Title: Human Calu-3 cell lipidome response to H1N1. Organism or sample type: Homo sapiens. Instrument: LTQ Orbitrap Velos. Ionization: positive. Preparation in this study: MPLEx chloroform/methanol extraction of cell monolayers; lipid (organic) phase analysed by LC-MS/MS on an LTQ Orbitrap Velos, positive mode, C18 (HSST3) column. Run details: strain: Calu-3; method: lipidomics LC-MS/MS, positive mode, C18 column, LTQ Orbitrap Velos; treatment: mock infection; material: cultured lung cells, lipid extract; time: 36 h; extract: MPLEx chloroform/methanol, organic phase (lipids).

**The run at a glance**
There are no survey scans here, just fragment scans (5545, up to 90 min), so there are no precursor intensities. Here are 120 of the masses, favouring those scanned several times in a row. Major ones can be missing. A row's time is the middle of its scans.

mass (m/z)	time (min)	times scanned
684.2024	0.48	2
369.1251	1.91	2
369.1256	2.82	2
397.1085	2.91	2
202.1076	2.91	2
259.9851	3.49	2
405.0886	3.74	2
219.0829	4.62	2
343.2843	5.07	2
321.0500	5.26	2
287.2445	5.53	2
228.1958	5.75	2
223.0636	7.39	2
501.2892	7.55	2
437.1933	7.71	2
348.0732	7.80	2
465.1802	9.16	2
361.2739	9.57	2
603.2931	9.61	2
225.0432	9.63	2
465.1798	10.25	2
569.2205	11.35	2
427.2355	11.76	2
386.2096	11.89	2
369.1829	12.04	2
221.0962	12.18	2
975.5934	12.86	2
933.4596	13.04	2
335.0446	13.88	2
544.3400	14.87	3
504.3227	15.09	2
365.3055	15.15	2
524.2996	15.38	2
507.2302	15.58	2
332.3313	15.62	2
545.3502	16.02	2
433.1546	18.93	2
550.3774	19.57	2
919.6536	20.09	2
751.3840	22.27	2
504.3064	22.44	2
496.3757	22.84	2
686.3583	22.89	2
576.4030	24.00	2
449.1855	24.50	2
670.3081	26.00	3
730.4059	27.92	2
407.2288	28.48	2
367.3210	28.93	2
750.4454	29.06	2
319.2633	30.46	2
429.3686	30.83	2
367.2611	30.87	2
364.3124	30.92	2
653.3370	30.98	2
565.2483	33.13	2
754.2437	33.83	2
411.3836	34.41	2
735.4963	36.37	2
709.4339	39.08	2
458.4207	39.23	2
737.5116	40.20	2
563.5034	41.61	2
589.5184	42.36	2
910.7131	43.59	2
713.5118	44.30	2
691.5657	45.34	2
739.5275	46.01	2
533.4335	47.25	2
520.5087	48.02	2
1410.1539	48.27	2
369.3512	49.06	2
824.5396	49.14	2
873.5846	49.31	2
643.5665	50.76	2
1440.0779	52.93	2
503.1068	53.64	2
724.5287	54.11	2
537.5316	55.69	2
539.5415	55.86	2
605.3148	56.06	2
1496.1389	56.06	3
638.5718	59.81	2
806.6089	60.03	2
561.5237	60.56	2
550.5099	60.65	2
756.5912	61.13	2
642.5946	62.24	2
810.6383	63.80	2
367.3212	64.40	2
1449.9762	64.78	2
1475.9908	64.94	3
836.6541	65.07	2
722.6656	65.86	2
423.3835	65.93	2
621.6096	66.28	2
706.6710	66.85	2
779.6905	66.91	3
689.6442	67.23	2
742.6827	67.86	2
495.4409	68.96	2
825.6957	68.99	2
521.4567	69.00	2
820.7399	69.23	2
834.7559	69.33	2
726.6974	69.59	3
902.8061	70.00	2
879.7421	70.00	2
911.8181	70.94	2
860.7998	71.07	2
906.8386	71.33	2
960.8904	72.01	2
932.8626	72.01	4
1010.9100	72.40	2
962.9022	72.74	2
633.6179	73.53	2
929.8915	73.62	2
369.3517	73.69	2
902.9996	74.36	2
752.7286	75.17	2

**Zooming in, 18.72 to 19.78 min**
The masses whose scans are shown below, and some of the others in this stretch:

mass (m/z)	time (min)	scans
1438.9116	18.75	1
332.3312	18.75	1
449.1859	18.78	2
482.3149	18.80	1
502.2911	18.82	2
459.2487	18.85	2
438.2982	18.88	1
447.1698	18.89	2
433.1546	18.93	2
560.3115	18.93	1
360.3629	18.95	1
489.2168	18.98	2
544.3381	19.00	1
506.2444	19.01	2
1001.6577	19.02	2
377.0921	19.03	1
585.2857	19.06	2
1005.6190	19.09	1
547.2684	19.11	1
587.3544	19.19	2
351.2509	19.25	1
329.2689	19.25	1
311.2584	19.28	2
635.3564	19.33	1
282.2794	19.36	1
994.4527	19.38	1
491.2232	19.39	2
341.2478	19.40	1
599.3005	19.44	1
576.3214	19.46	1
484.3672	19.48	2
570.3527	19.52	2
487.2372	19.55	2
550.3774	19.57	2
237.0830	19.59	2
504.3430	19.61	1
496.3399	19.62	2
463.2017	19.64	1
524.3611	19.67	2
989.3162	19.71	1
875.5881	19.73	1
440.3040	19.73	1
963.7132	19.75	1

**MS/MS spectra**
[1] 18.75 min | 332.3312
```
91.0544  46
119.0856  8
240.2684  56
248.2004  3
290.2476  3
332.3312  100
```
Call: Composition C23H42N+; not identified further. Confidence 1.00. Class: Benzene and substituted derivatives.
Peak formulas, by exact mass:
- m/z 91.0544 C7H7+
- m/z 119.0856 C9H11+
- m/z 240.2684 C16H34N+
- m/z 332.3312 precursor

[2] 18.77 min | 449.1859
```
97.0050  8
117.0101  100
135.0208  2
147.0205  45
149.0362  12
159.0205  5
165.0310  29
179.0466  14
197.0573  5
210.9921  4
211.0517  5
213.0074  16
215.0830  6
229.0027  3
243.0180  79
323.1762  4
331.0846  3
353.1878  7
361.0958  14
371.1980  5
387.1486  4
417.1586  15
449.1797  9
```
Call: Ion formula probably C20H35O7P2+. Confidence 0.58.
Peak formulas, by exact mass:
- m/z 97.0050 CH6O3P+
- m/z 147.0205 C5H8O3P+
- m/z 149.0362 C5H10O3P+
- m/z 159.0205 C6H8O3P+
- m/z 165.0310 C5H10O4P+
- m/z 179.0466 C6H12O4P+
- m/z 211.0517 C10H12O3P+
- m/z 213.0074 C5H11O5P2+
- m/z 215.0830 C10H16O3P+
- m/z 243.0180 C6H13O6P2+
- m/z 323.1762 C18H28O3P+
- m/z 353.1878 C19H30O4P+
- m/z 361.0958 C15H23O6P2+
- m/z 387.1486 C18H29O5P2+
- m/z 417.1586 C19H31O6P2+

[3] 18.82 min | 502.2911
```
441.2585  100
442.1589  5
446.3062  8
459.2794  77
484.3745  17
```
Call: Ion formula probably C23H46NNaO7P+. This scan alone may not settle the call.

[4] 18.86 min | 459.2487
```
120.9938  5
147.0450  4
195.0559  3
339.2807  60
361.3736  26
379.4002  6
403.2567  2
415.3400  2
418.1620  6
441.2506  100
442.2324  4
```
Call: Composition C21H41NaO7P+; not identified further. This scan alone may not settle the call.

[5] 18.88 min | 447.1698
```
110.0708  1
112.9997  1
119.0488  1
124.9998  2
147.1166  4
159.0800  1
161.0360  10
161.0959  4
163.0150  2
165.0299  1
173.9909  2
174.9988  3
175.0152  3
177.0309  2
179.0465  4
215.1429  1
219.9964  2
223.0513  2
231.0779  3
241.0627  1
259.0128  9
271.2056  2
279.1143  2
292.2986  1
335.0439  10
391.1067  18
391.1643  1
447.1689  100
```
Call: Neutral losses: C4H8 to 391.1067. Fragments with one fitting formula: 147.1166 C11H15+. No formula scored well. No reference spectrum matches.

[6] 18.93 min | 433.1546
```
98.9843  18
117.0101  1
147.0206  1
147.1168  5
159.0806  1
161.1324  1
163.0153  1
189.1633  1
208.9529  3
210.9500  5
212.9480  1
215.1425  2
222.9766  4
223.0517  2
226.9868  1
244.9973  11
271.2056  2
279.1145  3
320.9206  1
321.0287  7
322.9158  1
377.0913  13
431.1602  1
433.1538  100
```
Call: Neutral losses: C4H8 to 377.0913. Fragments with one fitting formula: 147.1168 C11H15+. No formula scored well. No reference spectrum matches.

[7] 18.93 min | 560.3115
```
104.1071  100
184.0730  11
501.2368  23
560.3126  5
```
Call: Likely the lipid LPC 18:1 (C26H52NO7P, [M+K]+). Confidence 0.87.
Peak formulas, by exact mass:
- m/z 104.1071 C5H14NO+
- m/z 501.2368 C23H43KO7P+
- m/z 560.3126 precursor

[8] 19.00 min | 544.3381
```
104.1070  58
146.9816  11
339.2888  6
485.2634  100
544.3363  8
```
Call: Comes out with scan 7, and together they fit one molecule, C26H52NO7P, as [M+K]+ there and [M+Na]+ here. C26H52NO7P, seen as [M+Na]+: LPC 18:1. Class: lysophosphatidylcholine.
Peak formulas, by exact mass:
- m/z 104.1070 C5H14NO+
- m/z 146.9816 C2H5NaO4P+
- m/z 339.2888 C21H39O3+
- m/z 485.2634 C23H43NaO7P+
- m/z 544.3363 precursor

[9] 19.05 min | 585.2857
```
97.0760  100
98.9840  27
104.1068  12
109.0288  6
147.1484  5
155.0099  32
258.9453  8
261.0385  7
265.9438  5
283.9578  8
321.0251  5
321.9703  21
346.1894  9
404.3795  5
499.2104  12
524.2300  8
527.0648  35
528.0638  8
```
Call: Fragments with one fitting formula: 109.0288 C6H5O2+, 104.1068 C5H14NO+, 97.0760 C5H9N2+. No formula scored well. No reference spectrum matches.

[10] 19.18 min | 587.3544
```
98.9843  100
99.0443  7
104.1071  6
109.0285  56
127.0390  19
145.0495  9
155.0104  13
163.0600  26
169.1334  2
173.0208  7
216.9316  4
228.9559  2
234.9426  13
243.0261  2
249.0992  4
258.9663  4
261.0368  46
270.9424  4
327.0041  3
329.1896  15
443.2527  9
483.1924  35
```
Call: Fragments with one fitting formula: 145.0495 C6H9O4+, 127.0390 C6H7O3+, 109.0285 C6H5O2+, 104.1071 C5H14NO+, 99.0443 C5H7O2+. No formula scored well. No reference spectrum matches.

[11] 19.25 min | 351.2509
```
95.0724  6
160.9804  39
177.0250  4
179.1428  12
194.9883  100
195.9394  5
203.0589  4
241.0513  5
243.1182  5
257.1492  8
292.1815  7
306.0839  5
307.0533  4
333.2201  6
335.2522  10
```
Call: Composition C19H36NaO4+; not identified further. Another ion of the same compound would help confirm this.

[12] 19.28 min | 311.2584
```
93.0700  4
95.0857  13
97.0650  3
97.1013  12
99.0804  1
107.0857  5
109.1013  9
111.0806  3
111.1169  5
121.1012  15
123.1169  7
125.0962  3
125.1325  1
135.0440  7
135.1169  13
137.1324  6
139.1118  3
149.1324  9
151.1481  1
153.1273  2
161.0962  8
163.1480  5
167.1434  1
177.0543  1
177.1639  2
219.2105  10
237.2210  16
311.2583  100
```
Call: Composition C19H35O3+; not identified further. Confidence 1.00.
Peak formulas, by exact mass:
- m/z 93.0700 C7H9+
- m/z 95.0857 C7H11+
- m/z 97.0650 C6H9O+
- m/z 97.1013 C7H13+
- m/z 99.0804 C6H11O+
- m/z 107.0857 C8H11+
- m/z 109.1013 C8H13+
- m/z 111.0806 C7H11O+
- m/z 111.1169 C8H15+
- m/z 121.1012 C9H13+
- m/z 123.1169 C9H15+
- m/z 125.0962 C8H13O+
- m/z 125.1325 C9H17+
- m/z 135.1169 C10H15+
- m/z 137.1324 C10H17+
- m/z 139.1118 C9H15O+
- m/z 149.1324 C11H17+
- m/z 151.1481 C11H19+
- m/z 153.1273 C10H17O+
- m/z 161.0962 C11H13O+
- m/z 163.1480 C12H19+
- m/z 167.1434 C11H19O+
- m/z 177.1639 C13H21+
- m/z 219.2105 C16H27+
- m/z 237.2210 C16H29O+
- m/z 311.2583 precursor

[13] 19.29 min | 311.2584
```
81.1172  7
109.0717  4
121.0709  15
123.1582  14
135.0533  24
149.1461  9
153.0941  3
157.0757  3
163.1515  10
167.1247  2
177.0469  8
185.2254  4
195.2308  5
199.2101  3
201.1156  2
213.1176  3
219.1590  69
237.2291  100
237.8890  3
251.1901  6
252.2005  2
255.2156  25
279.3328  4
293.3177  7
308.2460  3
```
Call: Composition C19H35O3+; not identified further. This scan alone may not settle the call. Some main peaks are unassigned, so the spectrum may be mixed.

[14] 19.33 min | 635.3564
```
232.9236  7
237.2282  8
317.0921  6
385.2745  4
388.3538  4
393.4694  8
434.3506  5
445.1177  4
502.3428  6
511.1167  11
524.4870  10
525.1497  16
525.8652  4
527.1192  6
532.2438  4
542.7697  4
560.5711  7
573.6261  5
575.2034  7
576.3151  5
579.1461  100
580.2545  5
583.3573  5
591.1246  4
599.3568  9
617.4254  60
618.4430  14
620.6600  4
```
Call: Ion formula probably C36H52NaO8+. Some main peaks are unassigned, so the spectrum may be mixed.

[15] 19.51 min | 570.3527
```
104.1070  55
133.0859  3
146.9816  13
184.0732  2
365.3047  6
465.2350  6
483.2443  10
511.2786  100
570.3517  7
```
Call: Tentatively the lipid LPC 20:2 (C28H54NO7P, [M+Na]+). Confidence 0.53.
Peak formulas, by exact mass:
- m/z 104.1070 C5H14NO+
- m/z 146.9816 C2H5NaO4P+
- m/z 365.3047 C23H41O3+
- m/z 511.2786 C25H45NaO7P+
- m/z 570.3517 precursor

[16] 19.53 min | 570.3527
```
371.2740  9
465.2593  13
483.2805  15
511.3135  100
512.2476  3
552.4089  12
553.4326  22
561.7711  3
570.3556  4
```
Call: Composition C28H54NNaO7P+; not identified further. This scan alone may not settle the call.

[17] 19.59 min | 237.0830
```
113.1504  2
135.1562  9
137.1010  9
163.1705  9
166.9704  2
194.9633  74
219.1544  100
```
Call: Likely inorganic or metal-containing ion. This scan alone may not settle the call. Confidence 0.91.

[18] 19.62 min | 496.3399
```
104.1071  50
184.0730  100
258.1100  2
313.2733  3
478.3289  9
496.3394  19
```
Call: Level 3: LPC 16:0 | C24H50NO7P | [M+H]+. The spectrum gives chain length, not branching or attachment site.
Peak formulas, by exact mass:
- m/z 104.1071 C5H14NO+
- m/z 184.0730 C5H15NO4P+
- m/z 478.3289 C24H49NO6P+
- m/z 496.3394 precursor

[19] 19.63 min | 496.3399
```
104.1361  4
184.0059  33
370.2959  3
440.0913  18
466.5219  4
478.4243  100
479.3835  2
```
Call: Composition C24H51NO7P+; not identified further. This scan alone may not settle the call. Some main peaks are unassigned, so the spectrum may be mixed.

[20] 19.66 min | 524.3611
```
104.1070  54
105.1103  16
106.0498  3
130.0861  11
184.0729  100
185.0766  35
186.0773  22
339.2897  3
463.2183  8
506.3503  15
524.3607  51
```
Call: Neutral losses: H2O to 506.3503. Fragments with one fitting formula: 130.0861 C6H12NO2+, 104.1070 C5H14NO+. Possible markers: 104.1070 (choline). No formula scored well. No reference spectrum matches.

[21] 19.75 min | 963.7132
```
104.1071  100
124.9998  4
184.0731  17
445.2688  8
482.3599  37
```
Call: Ion formula probably C48H105N2O12P2+. Confidence 0.89. Class: Glycerophospholipids.
Peak formulas, by exact mass:
- m/z 104.1071 C5H14NO+
- m/z 124.9998 C2H6O4P+
- m/z 184.0731 C5H15NO4P+
- m/z 482.3599 C24H53NO6P+

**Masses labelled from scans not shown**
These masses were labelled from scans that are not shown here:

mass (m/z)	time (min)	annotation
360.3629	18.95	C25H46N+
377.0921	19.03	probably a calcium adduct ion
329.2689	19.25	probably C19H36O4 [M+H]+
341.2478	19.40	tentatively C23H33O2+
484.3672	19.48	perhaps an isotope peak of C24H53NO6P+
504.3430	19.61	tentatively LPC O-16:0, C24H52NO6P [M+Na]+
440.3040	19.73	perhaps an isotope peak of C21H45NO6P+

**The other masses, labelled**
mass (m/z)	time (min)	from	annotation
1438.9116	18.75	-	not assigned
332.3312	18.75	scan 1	C23H42N+
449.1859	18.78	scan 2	tentatively C20H35O7P2+
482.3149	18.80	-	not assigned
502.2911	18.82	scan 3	tentatively C23H46NNaO7P+
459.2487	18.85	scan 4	probably C21H41NaO7P+
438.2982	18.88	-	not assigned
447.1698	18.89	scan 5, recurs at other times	not assigned (perhaps background, or a peak's tail)
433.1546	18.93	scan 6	not assigned
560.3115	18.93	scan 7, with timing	probably [M+K]+ of the molecule that gives 544.3381 (putatively LPC 18:1)
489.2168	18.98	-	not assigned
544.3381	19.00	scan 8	putatively LPC 18:1, C26H52NO7P [M+Na]+
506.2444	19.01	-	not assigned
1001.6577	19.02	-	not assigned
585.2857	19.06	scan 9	not assigned
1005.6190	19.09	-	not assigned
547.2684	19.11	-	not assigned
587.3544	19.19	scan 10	not assigned
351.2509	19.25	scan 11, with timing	probably [M+Na]+ of the molecule that gives 329.2689 (C19H36O4)
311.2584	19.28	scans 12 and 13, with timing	probably [M+H-H2O]+ of the molecule that gives 329.2689 (C19H36O4)
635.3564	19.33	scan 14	tentatively C36H52NaO8+ (the spectrum may be mixed)
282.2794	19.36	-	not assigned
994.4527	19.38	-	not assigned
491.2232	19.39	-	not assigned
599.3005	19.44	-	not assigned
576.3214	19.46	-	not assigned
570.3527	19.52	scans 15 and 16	tentatively LPC 20:2, C28H54NO7P [M+Na]+
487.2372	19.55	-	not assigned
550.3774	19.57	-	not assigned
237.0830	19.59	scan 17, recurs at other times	probably an inorganic or metal-containing ion (perhaps background, or a peak's tail)
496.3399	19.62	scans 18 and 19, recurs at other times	LPC 16:0, C24H50NO7P [M+H]+ (perhaps background, or a peak's tail)
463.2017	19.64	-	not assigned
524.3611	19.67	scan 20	not assigned
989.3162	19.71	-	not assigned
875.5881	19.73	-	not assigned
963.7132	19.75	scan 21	tentatively C48H105N2O12P2+

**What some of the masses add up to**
- At 19.00 min, 2 masses probably come from one molecule, putatively LPC 18:1 (C26H52NO7P): 544.3381 [M+Na]+ and 560.3115 [M+K]+.
- At 19.25 min, 3 masses probably come from one molecule, C19H36O4: 329.2689 [M+H]+, 351.2509 [M+Na]+ and 311.2584 [M+H-H2O]+.